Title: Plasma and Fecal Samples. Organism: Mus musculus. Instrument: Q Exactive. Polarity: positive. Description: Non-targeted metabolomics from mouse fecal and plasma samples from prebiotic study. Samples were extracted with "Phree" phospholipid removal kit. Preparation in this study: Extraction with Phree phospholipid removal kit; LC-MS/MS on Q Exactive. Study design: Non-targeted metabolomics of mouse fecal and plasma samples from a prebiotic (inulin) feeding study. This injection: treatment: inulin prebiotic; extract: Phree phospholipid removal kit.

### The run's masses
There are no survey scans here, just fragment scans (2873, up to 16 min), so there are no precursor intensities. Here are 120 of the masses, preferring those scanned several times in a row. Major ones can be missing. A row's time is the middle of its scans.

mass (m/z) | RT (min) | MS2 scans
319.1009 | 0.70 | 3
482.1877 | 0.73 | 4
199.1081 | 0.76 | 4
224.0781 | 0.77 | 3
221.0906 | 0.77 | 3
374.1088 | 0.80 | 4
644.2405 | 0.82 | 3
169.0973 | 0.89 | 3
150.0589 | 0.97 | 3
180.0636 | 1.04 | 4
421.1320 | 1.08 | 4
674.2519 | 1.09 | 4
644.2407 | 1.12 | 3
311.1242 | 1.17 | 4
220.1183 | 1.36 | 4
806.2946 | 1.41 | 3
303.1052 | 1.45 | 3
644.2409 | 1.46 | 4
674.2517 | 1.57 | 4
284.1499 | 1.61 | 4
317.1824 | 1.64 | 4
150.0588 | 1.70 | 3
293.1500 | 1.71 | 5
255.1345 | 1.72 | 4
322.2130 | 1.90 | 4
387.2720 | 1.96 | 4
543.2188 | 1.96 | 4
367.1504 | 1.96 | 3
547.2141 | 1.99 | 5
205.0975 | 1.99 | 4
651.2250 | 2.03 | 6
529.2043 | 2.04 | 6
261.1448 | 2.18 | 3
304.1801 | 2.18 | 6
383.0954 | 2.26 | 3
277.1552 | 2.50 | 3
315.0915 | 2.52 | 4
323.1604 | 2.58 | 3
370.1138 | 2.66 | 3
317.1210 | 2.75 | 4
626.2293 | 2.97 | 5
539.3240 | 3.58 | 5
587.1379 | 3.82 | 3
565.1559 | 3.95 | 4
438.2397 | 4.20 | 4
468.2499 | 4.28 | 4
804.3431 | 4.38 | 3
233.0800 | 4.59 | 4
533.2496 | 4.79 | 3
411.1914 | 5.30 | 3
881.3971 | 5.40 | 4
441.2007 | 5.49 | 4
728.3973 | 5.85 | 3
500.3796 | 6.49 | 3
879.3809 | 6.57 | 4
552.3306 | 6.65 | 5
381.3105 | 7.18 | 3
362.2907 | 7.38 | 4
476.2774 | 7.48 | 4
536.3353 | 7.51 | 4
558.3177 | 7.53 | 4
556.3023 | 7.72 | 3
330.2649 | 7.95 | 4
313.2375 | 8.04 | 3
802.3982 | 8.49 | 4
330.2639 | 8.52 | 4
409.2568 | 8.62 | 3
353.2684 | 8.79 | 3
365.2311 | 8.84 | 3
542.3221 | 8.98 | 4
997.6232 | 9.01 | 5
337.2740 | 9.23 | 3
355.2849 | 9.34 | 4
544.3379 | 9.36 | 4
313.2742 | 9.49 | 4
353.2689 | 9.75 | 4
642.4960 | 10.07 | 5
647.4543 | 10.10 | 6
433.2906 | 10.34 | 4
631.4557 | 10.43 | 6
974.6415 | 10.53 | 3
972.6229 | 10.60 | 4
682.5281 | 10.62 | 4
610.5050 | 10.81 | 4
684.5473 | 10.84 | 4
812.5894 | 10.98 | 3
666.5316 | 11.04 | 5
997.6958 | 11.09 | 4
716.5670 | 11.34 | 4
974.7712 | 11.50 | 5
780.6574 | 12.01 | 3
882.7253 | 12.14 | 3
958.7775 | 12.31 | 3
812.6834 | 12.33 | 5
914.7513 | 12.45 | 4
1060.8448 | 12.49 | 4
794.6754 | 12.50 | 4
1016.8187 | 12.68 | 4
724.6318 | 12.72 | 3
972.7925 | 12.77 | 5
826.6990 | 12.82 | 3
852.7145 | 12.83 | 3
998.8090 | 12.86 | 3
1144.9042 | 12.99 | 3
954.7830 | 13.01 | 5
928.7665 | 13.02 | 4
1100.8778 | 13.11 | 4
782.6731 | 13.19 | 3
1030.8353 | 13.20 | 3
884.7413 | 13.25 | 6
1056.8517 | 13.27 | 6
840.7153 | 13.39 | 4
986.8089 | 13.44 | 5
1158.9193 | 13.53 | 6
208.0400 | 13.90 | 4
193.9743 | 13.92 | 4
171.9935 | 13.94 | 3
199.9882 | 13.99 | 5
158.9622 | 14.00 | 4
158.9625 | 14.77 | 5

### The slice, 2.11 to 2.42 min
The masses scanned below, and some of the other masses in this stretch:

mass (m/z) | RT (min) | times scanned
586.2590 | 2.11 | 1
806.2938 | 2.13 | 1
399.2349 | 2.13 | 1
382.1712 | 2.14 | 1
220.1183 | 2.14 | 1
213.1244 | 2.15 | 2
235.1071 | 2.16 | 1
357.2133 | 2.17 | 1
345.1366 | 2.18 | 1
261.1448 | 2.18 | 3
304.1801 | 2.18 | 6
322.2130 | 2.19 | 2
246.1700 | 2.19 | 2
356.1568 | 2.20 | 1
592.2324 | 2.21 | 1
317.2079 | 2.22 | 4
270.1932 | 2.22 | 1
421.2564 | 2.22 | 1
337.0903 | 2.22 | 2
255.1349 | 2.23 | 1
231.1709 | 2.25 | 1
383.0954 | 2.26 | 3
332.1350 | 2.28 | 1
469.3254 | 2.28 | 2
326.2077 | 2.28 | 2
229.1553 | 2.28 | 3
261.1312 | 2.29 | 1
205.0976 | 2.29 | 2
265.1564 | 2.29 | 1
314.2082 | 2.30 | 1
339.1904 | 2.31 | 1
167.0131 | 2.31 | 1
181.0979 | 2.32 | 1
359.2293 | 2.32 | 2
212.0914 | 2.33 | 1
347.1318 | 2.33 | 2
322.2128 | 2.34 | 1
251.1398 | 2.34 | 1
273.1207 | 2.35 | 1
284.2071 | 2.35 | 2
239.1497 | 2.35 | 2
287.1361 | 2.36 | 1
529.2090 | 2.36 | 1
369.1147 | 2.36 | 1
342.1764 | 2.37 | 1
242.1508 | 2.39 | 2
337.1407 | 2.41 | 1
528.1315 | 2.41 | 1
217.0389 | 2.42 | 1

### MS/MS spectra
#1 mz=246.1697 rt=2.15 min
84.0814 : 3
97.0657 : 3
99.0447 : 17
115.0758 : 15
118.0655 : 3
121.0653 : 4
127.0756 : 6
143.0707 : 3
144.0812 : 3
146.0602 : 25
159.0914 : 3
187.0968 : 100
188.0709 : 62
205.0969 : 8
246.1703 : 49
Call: Best ion formula, uncertain: C12H24NO4+.
Assigned peaks: 246.1703 = C12H24NO4+ precursor | 187.0968 = C9H15O4+ loss of C3H9N | 127.0756 = C7H11O2+ | 121.0653 = C8H9O+ | 115.0758 = C6H11O2+ | 99.0447 = C5H7O2+

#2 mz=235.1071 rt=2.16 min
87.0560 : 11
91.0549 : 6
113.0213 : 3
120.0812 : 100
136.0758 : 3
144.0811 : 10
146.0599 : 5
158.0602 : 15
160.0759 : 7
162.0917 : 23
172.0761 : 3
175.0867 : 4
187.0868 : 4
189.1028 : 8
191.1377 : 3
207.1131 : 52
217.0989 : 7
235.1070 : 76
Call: [M+H]+ of C12H14N2O3; a weak lead is CYCLO(-PHE-SER), O=C1NC(Cc2ccccc2)C(=O)NC1CO or something close to it. Likely class: Carboxylic acids and derivatives.
Assigned peaks: 235.1070 = C12H15N2O3+ precursor | 207.1131 = C11H15N2O2+ loss of CO | 189.1028 = C11H13N2O+ loss of CH2O2 | 187.0868 = C11H11N2O+ loss of CH4O2 | 162.0917 = C10H12NO+ loss of C2H3NO2 | 160.0759 = C10H10NO+ loss of C2H5NO2 | 158.0602 = C10H8NO+ loss of C2H7NO2 | 146.0599 = C9H8NO+ loss of C3H7NO2 | 144.0811 = C10H10N+ loss of C2H5NO3 | 120.0812 = C8H10N+ | 91.0549 = C7H7+ | 87.0560 = C3H7N2O+

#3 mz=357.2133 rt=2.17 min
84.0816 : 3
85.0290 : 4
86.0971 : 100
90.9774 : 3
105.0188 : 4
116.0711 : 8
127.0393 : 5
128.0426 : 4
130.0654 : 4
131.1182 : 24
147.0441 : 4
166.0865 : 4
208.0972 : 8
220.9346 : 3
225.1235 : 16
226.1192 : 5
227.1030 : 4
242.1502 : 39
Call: [M+H]+ of C16H28N4O5; a weak lead is Ile-Gln-Pro, CCC(C)C(N)C(=O)NC(CCC(N)=O)C(=O)N1CCCC1C(=O)O or something close to it. Likely class: Carboxylic acids and derivatives.
Assigned peaks: 242.1502 = C11H20N3O3+ | 227.1030 = C10H15N2O4+ | 226.1192 = C10H16N3O3+ | 225.1235 = C11H17N2O3+ | 208.0972 = C11H14NO3+ | 131.1182 = C6H15N2O+ | 127.0393 = C6H7O3+ | 116.0711 = C5H10NO2+ | 105.0188 = C3H5O4+ | 86.0971 = C5H12N+

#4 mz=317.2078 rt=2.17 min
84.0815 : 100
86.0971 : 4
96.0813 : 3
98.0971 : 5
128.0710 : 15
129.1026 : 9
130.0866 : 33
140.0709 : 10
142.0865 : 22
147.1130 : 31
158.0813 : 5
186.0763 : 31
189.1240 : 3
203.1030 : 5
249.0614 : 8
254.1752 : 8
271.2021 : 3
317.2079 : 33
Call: Ion C15H29N2O5+, likely [M+H]+ of C15H28N2O5; structure open. Likely class: Carboxylic acids and derivatives.
Assigned peaks: 317.2079 = C15H29N2O5+ precursor | 254.1752 = C14H24NO3+ loss of CH5NO2 | 203.1030 = C8H15N2O4+ | 186.0763 = C8H12NO4+ | 158.0813 = C7H12NO3+ | 147.1130 = C6H15N2O2+ | 142.0865 = C7H12NO2+ | 140.0709 = C7H10NO2+ | 130.0866 = C6H12NO2+ | 129.1026 = C6H13N2O+ | 128.0710 = C6H10NO2+ | 98.0971 = C6H12N+ | 84.0815 = C5H10N+
Candidates for C15H28N2O5 [M+H]+, with the chance of each: 9-[[(5S)-5-amino-5-carboxypentyl]amino]-9-oxononanoic acid, NC(CCCCNC(=O)CCCCCCCC(=O)O)C(=O)O: 0.13 | 9-[[(1S)-5-amino-1-carboxypentyl]amino]-9-oxononanoic acid, NCCCCC(NC(=O)CCCCCCCC(=O)O)C(=O)O (in silico): 0.04 | something else: 0.83

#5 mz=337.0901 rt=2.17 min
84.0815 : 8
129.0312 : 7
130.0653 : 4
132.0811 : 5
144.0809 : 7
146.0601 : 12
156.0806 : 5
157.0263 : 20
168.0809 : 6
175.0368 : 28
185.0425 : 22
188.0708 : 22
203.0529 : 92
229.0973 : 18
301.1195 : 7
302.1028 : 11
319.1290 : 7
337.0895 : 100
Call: Ion C14H18NaO8+, likely [M+Na]+ of C14H18O8; structure open. Likely class: Organooxygen compounds.
Assigned peaks: 337.0895 = C14H18NaO8+ precursor | 203.0529 = C6H12NaO6+ | 185.0425 = C6H10NaO5+ | 175.0368 = C8H8NaO3+ | 157.0263 = C8H6NaO2+ | 129.0312 = C7H6NaO+
Candidates for C14H18O8 [M+Na]+, with the chance of each: Mandelic acid O-Glucopyranoside, O=C(O)C(OC1OC(CO)C(O)C(O)C1O)c1ccccc1: 0.44 | something else: 0.56

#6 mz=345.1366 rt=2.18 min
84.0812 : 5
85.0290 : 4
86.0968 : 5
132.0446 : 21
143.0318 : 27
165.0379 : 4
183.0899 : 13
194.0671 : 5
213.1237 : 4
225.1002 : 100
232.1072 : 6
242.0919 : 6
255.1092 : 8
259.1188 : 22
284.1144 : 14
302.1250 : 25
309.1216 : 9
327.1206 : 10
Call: Fragments with one fitting formula: 86.0968 C5H12N+, 84.0812 C5H10N+.

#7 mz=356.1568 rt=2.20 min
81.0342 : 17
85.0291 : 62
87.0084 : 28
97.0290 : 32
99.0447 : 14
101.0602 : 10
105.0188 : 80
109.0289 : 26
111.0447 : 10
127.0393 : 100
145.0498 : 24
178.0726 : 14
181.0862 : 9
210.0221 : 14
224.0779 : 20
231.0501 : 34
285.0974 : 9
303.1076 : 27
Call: Ion formula C13H26NO10+; adduct and structure open.
Assigned peaks: 303.1076 = C13H19O8+ loss of 2 H2O + NH3 | 285.0974 = C13H17O7+ | 224.0779 = C7H14NO7+ | 181.0862 = C10H13O3+ | 145.0498 = C6H9O4+ | 127.0393 = C6H7O3+ | 111.0447 = C6H7O2+ | 109.0289 = C6H5O2+ | 105.0188 = C3H5O4+ | 101.0602 = C5H9O2+ | 99.0447 = C5H7O2+ | 97.0290 = C5H5O2+ | 87.0084 = C3H3O3+ | 85.0291 = C4H5O2+ | 81.0342 = C5H5O+

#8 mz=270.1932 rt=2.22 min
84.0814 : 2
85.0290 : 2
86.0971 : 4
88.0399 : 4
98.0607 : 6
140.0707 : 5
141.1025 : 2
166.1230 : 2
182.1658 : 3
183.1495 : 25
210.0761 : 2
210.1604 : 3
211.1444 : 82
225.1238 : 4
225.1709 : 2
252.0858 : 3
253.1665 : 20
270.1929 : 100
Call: Ion C12H24N5O2+, likely [M+H]+ of C12H23N5O2; structure open. Likely class: Carboxylic acids and derivatives.
Assigned peaks: 270.1929 = C12H24N5O2+ precursor | 253.1665 = C12H21N4O2+ loss of NH3 | 211.1444 = C11H19N2O2+ loss of CH5N3 | 183.1495 = C10H19N2O+ loss of C2H5N3O | 140.0707 = C7H10NO2+ | 98.0607 = C5H8NO+ | 88.0399 = C3H6NO2+ | 86.0971 = C5H12N+
Candidates for C12H23N5O2 [M+H]+, with the chance of each: cyclo(L-Leu-Arg), CC(C)CC1NC(=O)C(CCCNC(=N)N)NC1=O: 0.42 | CCC(C)C1NC(=O)C(CCCNC(=N)N)NC1=O (in silico): 0.08 | something else: 0.50

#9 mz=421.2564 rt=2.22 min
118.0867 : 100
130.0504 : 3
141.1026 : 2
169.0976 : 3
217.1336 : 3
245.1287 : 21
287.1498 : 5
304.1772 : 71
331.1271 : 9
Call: Best ion formula, uncertain: C20H33N6O4+. This spectrum alone may not be enough to confirm it.
Assigned peaks: 304.1772 = C15H22N5O2+ | 287.1498 = C15H19N4O2+ | 245.1287 = C14H17N2O2+ | 118.0867 = C5H12NO2+
Candidates for C20H32N6O4 [M+H]+, with the chance of each: Arg-Val-Phe, CC(C)C(NC(=O)C(N)CCCN=C(N)N)C(=O)NC(Cc1ccccc1)C(=O)O: 0.26 | something else: 0.74

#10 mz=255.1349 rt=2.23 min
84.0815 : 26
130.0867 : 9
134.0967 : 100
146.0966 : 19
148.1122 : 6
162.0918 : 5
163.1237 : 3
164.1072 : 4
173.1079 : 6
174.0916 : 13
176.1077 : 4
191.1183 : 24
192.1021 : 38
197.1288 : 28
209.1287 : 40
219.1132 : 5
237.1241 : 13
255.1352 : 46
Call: Ion C12H19N2O4+, likely [M+H]+ of C12H18N2O4; structure open.
Assigned peaks: 255.1352 = C12H19N2O4+ precursor | 237.1241 = C12H17N2O3+ loss of H2O | 219.1132 = C12H15N2O2+ loss of 2 H2O | 209.1287 = C11H17N2O2+ loss of CH2O2 | 197.1288 = C10H17N2O2+ loss of C2H2O2 | 192.1021 = C11H14NO2+ loss of CH5NO2 | 191.1183 = C11H15N2O+ loss of CH2O2 + H2O | 176.1077 = C11H14NO+ loss of CH5NO3 | 174.0916 = C11H12NO+ | 173.1079 = C11H13N2+ | 162.0918 = C10H12NO+ loss of C2H7NO3 | 148.1122 = C10H14N+ | 146.0966 = C10H12N+ | 134.0967 = C9H12N+ | 130.0867 = C6H12NO2+ | 84.0815 = C5H10N+
Candidates for C12H18N2O4 [M+H]+, with the chance of each: pyrraline, NC(CCCCn1c(C=O)ccc1CO)C(=O)O: 0.09 | NC(CCCCn1cccc1C(=O)CO)C(=O)O (in silico): 0.05 | something else: 0.86

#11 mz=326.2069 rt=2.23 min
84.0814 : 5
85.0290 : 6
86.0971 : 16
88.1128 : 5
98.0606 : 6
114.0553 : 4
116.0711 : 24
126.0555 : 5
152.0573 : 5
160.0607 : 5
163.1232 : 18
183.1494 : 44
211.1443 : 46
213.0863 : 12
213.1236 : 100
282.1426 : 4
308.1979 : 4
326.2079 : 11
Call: Ion C16H28N3O4+, likely [M+H]+ of C16H27N3O4; structure open. Likely class: Polypeptides.
Assigned peaks: 326.2079 = C16H28N3O4+ precursor | 308.1979 = C16H26N3O3+ loss of H2O | 213.1236 = C10H17N2O3+ | 211.1443 = C11H19N2O2+ | 183.1494 = C10H19N2O+ | 163.1232 = C10H15N2+ | 160.0607 = C6H10NO4+ | 126.0555 = C6H8NO2+ | 116.0711 = C5H10NO2+ | 114.0553 = C5H8NO2+ | 98.0606 = C5H8NO+ | 88.1128 = C5H14N+ | 86.0971 = C5H12N+ | 85.0290 = C4H5O2+ | 84.0814 = C5H10N+
Candidates for C16H27N3O4 [M+H]+, with the chance of each: Ile-Pro-Pro, CCC(C)C(N)C(=O)N1CCCC1C(=O)N1CCCC1C(=O)O: 0.23 | Leu-Pro-Pro, CC(C)CC(N)C(=O)N1CCCC1C(=O)N1CCCC1C(=O)O: 0.21 | something else: 0.56

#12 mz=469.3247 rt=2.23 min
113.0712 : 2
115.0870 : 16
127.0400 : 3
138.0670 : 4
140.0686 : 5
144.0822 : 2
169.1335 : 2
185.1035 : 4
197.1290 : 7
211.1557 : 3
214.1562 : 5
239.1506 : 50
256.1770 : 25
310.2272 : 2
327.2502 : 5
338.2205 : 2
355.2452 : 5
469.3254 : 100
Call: Fragments with one fitting formula: 127.0400 C6H7O3+, 115.0870 C5H11N2O+.

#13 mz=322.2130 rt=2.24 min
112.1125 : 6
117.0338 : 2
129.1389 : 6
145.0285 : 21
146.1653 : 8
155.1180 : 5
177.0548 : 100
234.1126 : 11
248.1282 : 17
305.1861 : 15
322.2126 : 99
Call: Ion C17H28N3O3+, likely [M+H]+ of C17H27N3O3; structure open. Likely class: Phenols.
Assigned peaks: 322.2126 = C17H28N3O3+ precursor | 305.1861 = C17H25N2O3+ loss of NH3 | 248.1282 = C14H18NO3+ loss of C3H10N2 | 234.1126 = C13H16NO3+ loss of C4H12N2 | 177.0548 = C10H9O3+ | 155.1180 = C8H15N2O+ | 146.1653 = C7H20N3+ | 145.0285 = C9H5O2+ | 129.1389 = C7H17N2+ | 112.1125 = C7H14N+

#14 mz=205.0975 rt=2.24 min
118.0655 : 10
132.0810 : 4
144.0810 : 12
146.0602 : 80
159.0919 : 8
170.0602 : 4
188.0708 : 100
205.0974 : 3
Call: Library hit: Tryptophan; C11H12N2O2; [M+H]+; NC(Cc1c[nH]c2ccccc12)C(=O)O. Ambiguous: O=C(O)CNCc1c[nH]c2ccccc12 fits too. Belongs to Indoles and derivatives.
Assigned peaks: 205.0974 = C11H13N2O2+ precursor | 188.0708 = C11H10NO2+ loss of NH3 | 170.0602 = C11H8NO+ loss of H2O + NH3 | 159.0919 = C10H11N2+ loss of CH2O2 | 146.0602 = C9H8NO+ loss of C2H5NO | 144.0810 = C10H10N+ loss of CH3NO2 | 132.0810 = C9H10N+ loss of C2H3NO2 | 118.0655 = C8H8N+ loss of C3H5NO2

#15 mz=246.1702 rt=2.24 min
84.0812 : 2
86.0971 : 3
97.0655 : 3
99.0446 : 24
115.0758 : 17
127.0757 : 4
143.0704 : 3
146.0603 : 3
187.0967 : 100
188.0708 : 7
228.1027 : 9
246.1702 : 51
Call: Best ion formula, uncertain: C12H24NO4+. Likely class: Organonitrogen compounds.
Assigned peaks: 246.1702 = C12H24NO4+ precursor | 187.0967 = C9H15O4+ loss of C3H9N | 115.0758 = C6H11O2+ | 99.0446 = C5H7O2+

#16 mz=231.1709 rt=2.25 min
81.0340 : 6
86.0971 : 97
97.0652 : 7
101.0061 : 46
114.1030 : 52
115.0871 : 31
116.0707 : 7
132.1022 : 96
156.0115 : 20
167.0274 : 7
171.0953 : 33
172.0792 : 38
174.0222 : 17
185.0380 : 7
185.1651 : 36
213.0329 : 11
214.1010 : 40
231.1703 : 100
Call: Ion C11H23N2O3+, likely [M+H]+ of C11H22N2O3; structure open. Likely class: Carboxylic acids and derivatives.
Assigned peaks: 231.1703 = C11H23N2O3+ precursor | 185.1651 = C10H21N2O+ loss of CH2O2 | 132.1022 = C6H14NO2+ loss of C5H9NO | 116.0707 = C5H10NO2+ | 115.0871 = C5H11N2O+ | 97.0652 = C6H9O+ | 86.0971 = C5H12N+ | 81.0340 = C5H5O+
Candidates for C11H22N2O3 [M+H]+, with the chance of each: 2-(5-aminopentanoylamino)-4-methylpentanoic acid, CC(C)CC(NC(=O)CCCCN)C(=O)O: 0.22 | Valylleucine, CC(C)CC(NC(=O)C(N)C(C)C)C(=O)O: 0.10 | 2-(3-isobutylureido)-3-methylpentanoic acid, CCC(C)C(NC(=O)NCC(C)C)C(=O)O: 0.03 | something else: 0.65

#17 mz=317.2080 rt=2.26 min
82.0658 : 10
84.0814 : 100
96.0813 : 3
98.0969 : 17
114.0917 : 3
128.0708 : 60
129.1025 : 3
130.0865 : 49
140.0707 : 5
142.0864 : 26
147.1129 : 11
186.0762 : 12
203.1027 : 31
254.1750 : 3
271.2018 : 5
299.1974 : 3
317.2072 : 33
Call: Ion C15H29N2O5+, likely [M+H]+ of C15H28N2O5; structure open. Likely class: Carboxylic acids and derivatives.
Assigned peaks: 317.2072 = C15H29N2O5+ precursor | 271.2018 = C14H27N2O3+ loss of CH2O2 | 203.1027 = C8H15N2O4+ | 186.0762 = C8H12NO4+ | 147.1129 = C6H15N2O2+ | 142.0864 = C7H12NO2+ | 140.0707 = C7H10NO2+ | 130.0865 = C6H12NO2+ | 128.0708 = C6H10NO2+ | 98.0969 = C6H12N+ | 84.0814 = C5H10N+ | 82.0658 = C5H8N+

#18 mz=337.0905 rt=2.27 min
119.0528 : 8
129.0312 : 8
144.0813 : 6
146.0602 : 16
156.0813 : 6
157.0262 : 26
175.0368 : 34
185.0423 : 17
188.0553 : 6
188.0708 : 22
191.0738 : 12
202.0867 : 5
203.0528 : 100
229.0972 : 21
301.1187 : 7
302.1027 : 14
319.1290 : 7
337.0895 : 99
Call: Ion C14H18NaO8+, likely [M+Na]+ of C14H18O8; structure open. Likely class: Organooxygen compounds.
Assigned peaks: 337.0895 = C14H18NaO8+ precursor | 203.0528 = C6H12NaO6+ | 185.0423 = C6H10NaO5+ | 175.0368 = C8H8NaO3+ | 157.0262 = C8H6NaO2+ | 129.0312 = C7H6NaO+
Candidates for C14H18O8 [M+Na]+, with the chance of each: Mandelic acid O-Glucopyranoside, O=C(O)C(OC1OC(CO)C(O)C(O)C1O)c1ccccc1: 0.44 | something else: 0.56

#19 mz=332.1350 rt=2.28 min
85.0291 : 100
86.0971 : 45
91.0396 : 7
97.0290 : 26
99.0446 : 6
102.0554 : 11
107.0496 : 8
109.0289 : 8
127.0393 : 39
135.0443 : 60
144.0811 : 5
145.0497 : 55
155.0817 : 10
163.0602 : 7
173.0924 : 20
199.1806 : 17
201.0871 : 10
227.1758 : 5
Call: Appears at about the same time as scan 5, and the two masses fit one molecule, C14H18O8, as [M+Na]+ there and [M+NH4]+ here. That would make the ion C14H22NO8+.
Assigned peaks: 163.0602 = C6H11O5+ | 145.0497 = C6H9O4+ | 135.0443 = C8H7O2+ | 127.0393 = C6H7O3+ | 109.0289 = C6H5O2+ | 107.0496 = C7H7O+ | 99.0446 = C5H7O2+ | 97.0290 = C5H5O2+ | 91.0396 = C3H7O3+ | 85.0291 = C4H5O2+

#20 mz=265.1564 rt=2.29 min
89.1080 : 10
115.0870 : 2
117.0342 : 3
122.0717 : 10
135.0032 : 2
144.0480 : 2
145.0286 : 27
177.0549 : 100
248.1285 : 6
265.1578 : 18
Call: [M+H]+ of C14H20N2O3: Feruloylputrescine, COc1cc(C=CC(=O)NCCCCN)ccc1O, or an isomer much like it. Likely class: Cinnamic acids and derivatives.
Assigned peaks: 265.1578 = C14H21N2O3+ precursor | 248.1285 = C14H18NO3+ loss of NH3 | 177.0549 = C10H9O3+ loss of C4H12N2 | 145.0286 = C9H5O2+ | 89.1080 = C4H13N2+
Candidates for C14H20N2O3 [M+H]+, with the chance of each: Feruloylputrescine, COc1cc(C=CC(=O)NCCCCN)ccc1O: 0.49 | something else: 0.51

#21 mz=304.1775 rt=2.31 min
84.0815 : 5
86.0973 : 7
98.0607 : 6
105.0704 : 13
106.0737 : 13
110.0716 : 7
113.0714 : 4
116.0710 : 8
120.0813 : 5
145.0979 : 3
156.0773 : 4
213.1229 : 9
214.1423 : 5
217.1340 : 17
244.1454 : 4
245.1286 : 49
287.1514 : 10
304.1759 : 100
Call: Best ion formula, uncertain: C15H22N5O2+.
Assigned peaks: 304.1759 = C15H22N5O2+ precursor | 287.1514 = C15H19N4O2+ loss of NH3 | 245.1286 = C14H17N2O2+ loss of CH5N3 | 244.1454 = C14H18N3O+ loss of CH4N2O | 217.1340 = C13H17N2O+ loss of C2H5N3O | 213.1229 = C8H15N5O2+• | 156.0773 = C6H10N3O2+ | 145.0979 = C6H13N2O2+ | 120.0813 = C8H10N+ | 116.0710 = C5H10NO2+ | 113.0714 = C5H9N2O+ | 110.0716 = C5H8N3+ | 105.0704 = C8H9+ | 98.0607 = C5H8NO+ | 86.0973 = C5H12N+ | 84.0815 = C5H10N+
Candidates for C15H21N5O2 [M+H]+, with the chance of each: N=C(N)NCCCC1NC(=O)C(Cc2ccccc2)NC1=O: 0.39 | something else: 0.61

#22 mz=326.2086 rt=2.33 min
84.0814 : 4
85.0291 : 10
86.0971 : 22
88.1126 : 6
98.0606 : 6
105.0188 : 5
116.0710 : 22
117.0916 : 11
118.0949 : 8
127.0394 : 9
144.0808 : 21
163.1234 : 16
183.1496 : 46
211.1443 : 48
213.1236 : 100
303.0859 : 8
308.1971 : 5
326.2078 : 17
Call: Ion C16H28N3O4+, likely [M+H]+ of C16H27N3O4; structure open. Likely class: Polypeptides.
Assigned peaks: 326.2078 = C16H28N3O4+ precursor | 308.1971 = C16H26N3O3+ loss of H2O | 213.1236 = C10H17N2O3+ | 211.1443 = C11H19N2O2+ | 183.1496 = C10H19N2O+ | 163.1234 = C10H15N2+ | 144.0808 = C10H10N+ | 127.0394 = C6H7O3+ | 117.0916 = C6H13O2+ | 116.0710 = C5H10NO2+ | 105.0188 = C3H5O4+ | 98.0606 = C5H8NO+ | 88.1126 = C5H14N+ | 86.0971 = C5H12N+ | 85.0291 = C4H5O2+ | 84.0814 = C5H10N+
Candidates for C16H27N3O4 [M+H]+, with the chance of each: Ile-Pro-Pro, CCC(C)C(N)C(=O)N1CCCC1C(=O)N1CCCC1C(=O)O: 0.23 | Leu-Pro-Pro, CC(C)CC(N)C(=O)N1CCCC1C(=O)N1CCCC1C(=O)O: 0.21 | something else: 0.56

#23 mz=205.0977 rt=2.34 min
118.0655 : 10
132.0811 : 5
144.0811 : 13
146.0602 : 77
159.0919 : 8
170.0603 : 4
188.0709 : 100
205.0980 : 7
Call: [M+H]+, C11H12N2O2, NC(Cc1c[nH]c2ccccc12)C(=O)O, Tryptophan [level 2] The isomer O=C(O)CNCc1c[nH]c2ccccc12 fits about as well. Class: Indoles and derivatives.
Assigned peaks: 205.0980 = C11H13N2O2+ precursor | 188.0709 = C11H10NO2+ loss of NH3 | 170.0603 = C11H8NO+ loss of H2O + NH3 | 159.0919 = C10H11N2+ loss of CH2O2 | 146.0602 = C9H8NO+ loss of C2H5NO | 144.0811 = C10H10N+ loss of CH3NO2 | 132.0811 = C9H10N+ loss of C2H3NO2 | 118.0655 = C8H8N+ loss of C3H5NO2

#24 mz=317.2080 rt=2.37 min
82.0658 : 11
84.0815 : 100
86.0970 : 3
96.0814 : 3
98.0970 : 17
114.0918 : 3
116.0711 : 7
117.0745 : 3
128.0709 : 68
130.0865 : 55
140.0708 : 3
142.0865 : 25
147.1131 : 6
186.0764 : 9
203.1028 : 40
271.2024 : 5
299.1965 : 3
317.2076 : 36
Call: Ion C15H29N2O5+, likely [M+H]+ of C15H28N2O5; structure open. Likely class: Carboxylic acids and derivatives.
Assigned peaks: 317.2076 = C15H29N2O5+ precursor | 271.2024 = C14H27N2O3+ loss of CH2O2 | 203.1028 = C8H15N2O4+ | 186.0764 = C8H12NO4+ | 147.1131 = C6H15N2O2+ | 142.0865 = C7H12NO2+ | 130.0865 = C6H12NO2+ | 128.0709 = C6H10NO2+ | 116.0711 = C5H10NO2+ | 98.0970 = C6H12N+ | 84.0815 = C5H10N+ | 82.0658 = C5H8N+

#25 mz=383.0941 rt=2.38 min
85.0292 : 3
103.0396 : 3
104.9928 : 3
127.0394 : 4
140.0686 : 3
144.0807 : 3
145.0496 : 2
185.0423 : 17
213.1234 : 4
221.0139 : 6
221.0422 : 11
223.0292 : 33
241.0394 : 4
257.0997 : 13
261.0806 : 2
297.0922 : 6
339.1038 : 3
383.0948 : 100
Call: Ion formula C15H20NaO10+; adduct and structure open. This scan alone may not settle the call.

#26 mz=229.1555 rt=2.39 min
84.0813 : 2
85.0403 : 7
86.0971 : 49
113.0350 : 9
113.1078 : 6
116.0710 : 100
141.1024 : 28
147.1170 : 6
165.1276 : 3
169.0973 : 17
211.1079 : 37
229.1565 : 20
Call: Ion C11H21N2O3+, likely [M+H]+ of C11H20N2O3; structure open.
Assigned peaks: 229.1565 = C11H21N2O3+ precursor | 169.0973 = C8H13N2O2+ loss of C3H8O | 141.1024 = C7H13N2O+ loss of C4H8O2 | 116.0710 = C5H10NO2+ | 113.1078 = C6H13N2+ | 113.0350 = C4H5N2O2+ | 86.0971 = C5H12N+ | 85.0403 = C3H5N2O+

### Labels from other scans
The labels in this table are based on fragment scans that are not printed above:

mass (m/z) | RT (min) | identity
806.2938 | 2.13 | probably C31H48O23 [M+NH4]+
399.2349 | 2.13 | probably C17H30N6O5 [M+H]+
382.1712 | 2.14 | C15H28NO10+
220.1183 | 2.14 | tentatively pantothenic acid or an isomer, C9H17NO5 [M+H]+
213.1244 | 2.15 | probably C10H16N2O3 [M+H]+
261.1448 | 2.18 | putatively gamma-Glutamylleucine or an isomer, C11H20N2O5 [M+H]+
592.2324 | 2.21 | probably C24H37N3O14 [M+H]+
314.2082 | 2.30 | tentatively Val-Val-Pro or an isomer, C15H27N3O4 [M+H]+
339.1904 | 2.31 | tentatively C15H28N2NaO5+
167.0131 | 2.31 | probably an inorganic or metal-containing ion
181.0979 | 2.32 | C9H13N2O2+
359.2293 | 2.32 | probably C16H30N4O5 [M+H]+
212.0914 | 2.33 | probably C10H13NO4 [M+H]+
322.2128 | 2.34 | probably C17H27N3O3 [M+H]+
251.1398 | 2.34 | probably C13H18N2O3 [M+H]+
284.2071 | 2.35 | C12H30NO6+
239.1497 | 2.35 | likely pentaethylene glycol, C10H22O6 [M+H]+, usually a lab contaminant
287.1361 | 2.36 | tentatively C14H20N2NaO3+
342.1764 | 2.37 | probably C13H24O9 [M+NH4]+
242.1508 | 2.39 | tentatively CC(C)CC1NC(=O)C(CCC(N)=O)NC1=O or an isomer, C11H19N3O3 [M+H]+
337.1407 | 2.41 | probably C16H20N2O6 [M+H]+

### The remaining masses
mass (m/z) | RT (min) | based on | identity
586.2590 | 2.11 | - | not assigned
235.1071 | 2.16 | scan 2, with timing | tentatively CYCLO(-PHE-SER) or an isomer, C12H14N2O3 [M+H]+, though it may just be [M+Na]+ of the molecule that gives 213.1244 (C10H16N2O3)
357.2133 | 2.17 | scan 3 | tentatively Ile-Gln-Pro or an isomer, C16H28N4O5 [M+H]+
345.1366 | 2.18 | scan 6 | not assigned
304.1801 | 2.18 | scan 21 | tentatively C15H22N5O2+
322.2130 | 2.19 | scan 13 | probably C17H27N3O3 [M+H]+
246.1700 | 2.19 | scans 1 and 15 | tentatively C12H24NO4+
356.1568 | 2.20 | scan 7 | C13H26NO10+
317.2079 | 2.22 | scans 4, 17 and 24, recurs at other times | probably C15H28N2O5 [M+H]+ (perhaps background, or a peak's tail)
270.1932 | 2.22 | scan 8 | probably C12H23N5O2 [M+H]+
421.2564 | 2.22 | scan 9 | tentatively C20H33N6O4+
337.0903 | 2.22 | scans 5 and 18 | probably C14H18O8 [M+Na]+
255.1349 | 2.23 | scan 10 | probably C12H18N2O4 [M+H]+
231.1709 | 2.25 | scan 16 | probably C11H22N2O3 [M+H]+
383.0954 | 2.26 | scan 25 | probably C15H20NaO10+
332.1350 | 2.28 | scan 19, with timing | probably [M+NH4]+ of the molecule that gives 337.0903 (C14H18O8)
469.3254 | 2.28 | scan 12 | not assigned
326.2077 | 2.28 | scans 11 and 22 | probably C16H27N3O4 [M+H]+
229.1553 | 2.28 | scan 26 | probably C11H20N2O3 [M+H]+
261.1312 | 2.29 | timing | probably [M+Na]+ of the molecule that gives 239.1497 (likely pentaethylene glycol), usually a lab contaminant
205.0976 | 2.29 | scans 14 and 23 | putatively Tryptophan or an isomer, C11H12N2O2 [M+H]+
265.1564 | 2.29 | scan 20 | Feruloylputrescine or an isomer, C14H20N2O3 [M+H]+
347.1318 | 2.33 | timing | probably [M+Na]+ of the molecule that gives 342.1764 (C13H24O9)
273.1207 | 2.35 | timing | probably [M+Na]+ of the molecule that gives 251.1398 (C13H18N2O3)
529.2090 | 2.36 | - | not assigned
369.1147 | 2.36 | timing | probably [M+2Na-H]+ of the molecule that gives 342.1764 (C13H24O9)
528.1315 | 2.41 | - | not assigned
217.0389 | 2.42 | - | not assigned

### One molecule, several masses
- At 2.22 min, 2 masses probably come from one molecule, C14H18O8: 337.0903 [M+Na]+ and 332.1350 [M+NH4]+.
- At 2.34 min, 2 masses probably come from one molecule, C13H18N2O3: 251.1398 [M+H]+ and 273.1207 [M+Na]+.
- At 2.35 min, 2 masses probably come from one molecule, likely pentaethylene glycol (C10H22O6), usually a lab contaminant: 239.1497 [M+H]+ and 261.1312 [M+Na]+.
- At 2.37 min, 3 masses probably come from one molecule, C13H24O9: 342.1764 [M+NH4]+, 347.1318 [M+Na]+ and 369.1147 [M+2Na-H]+.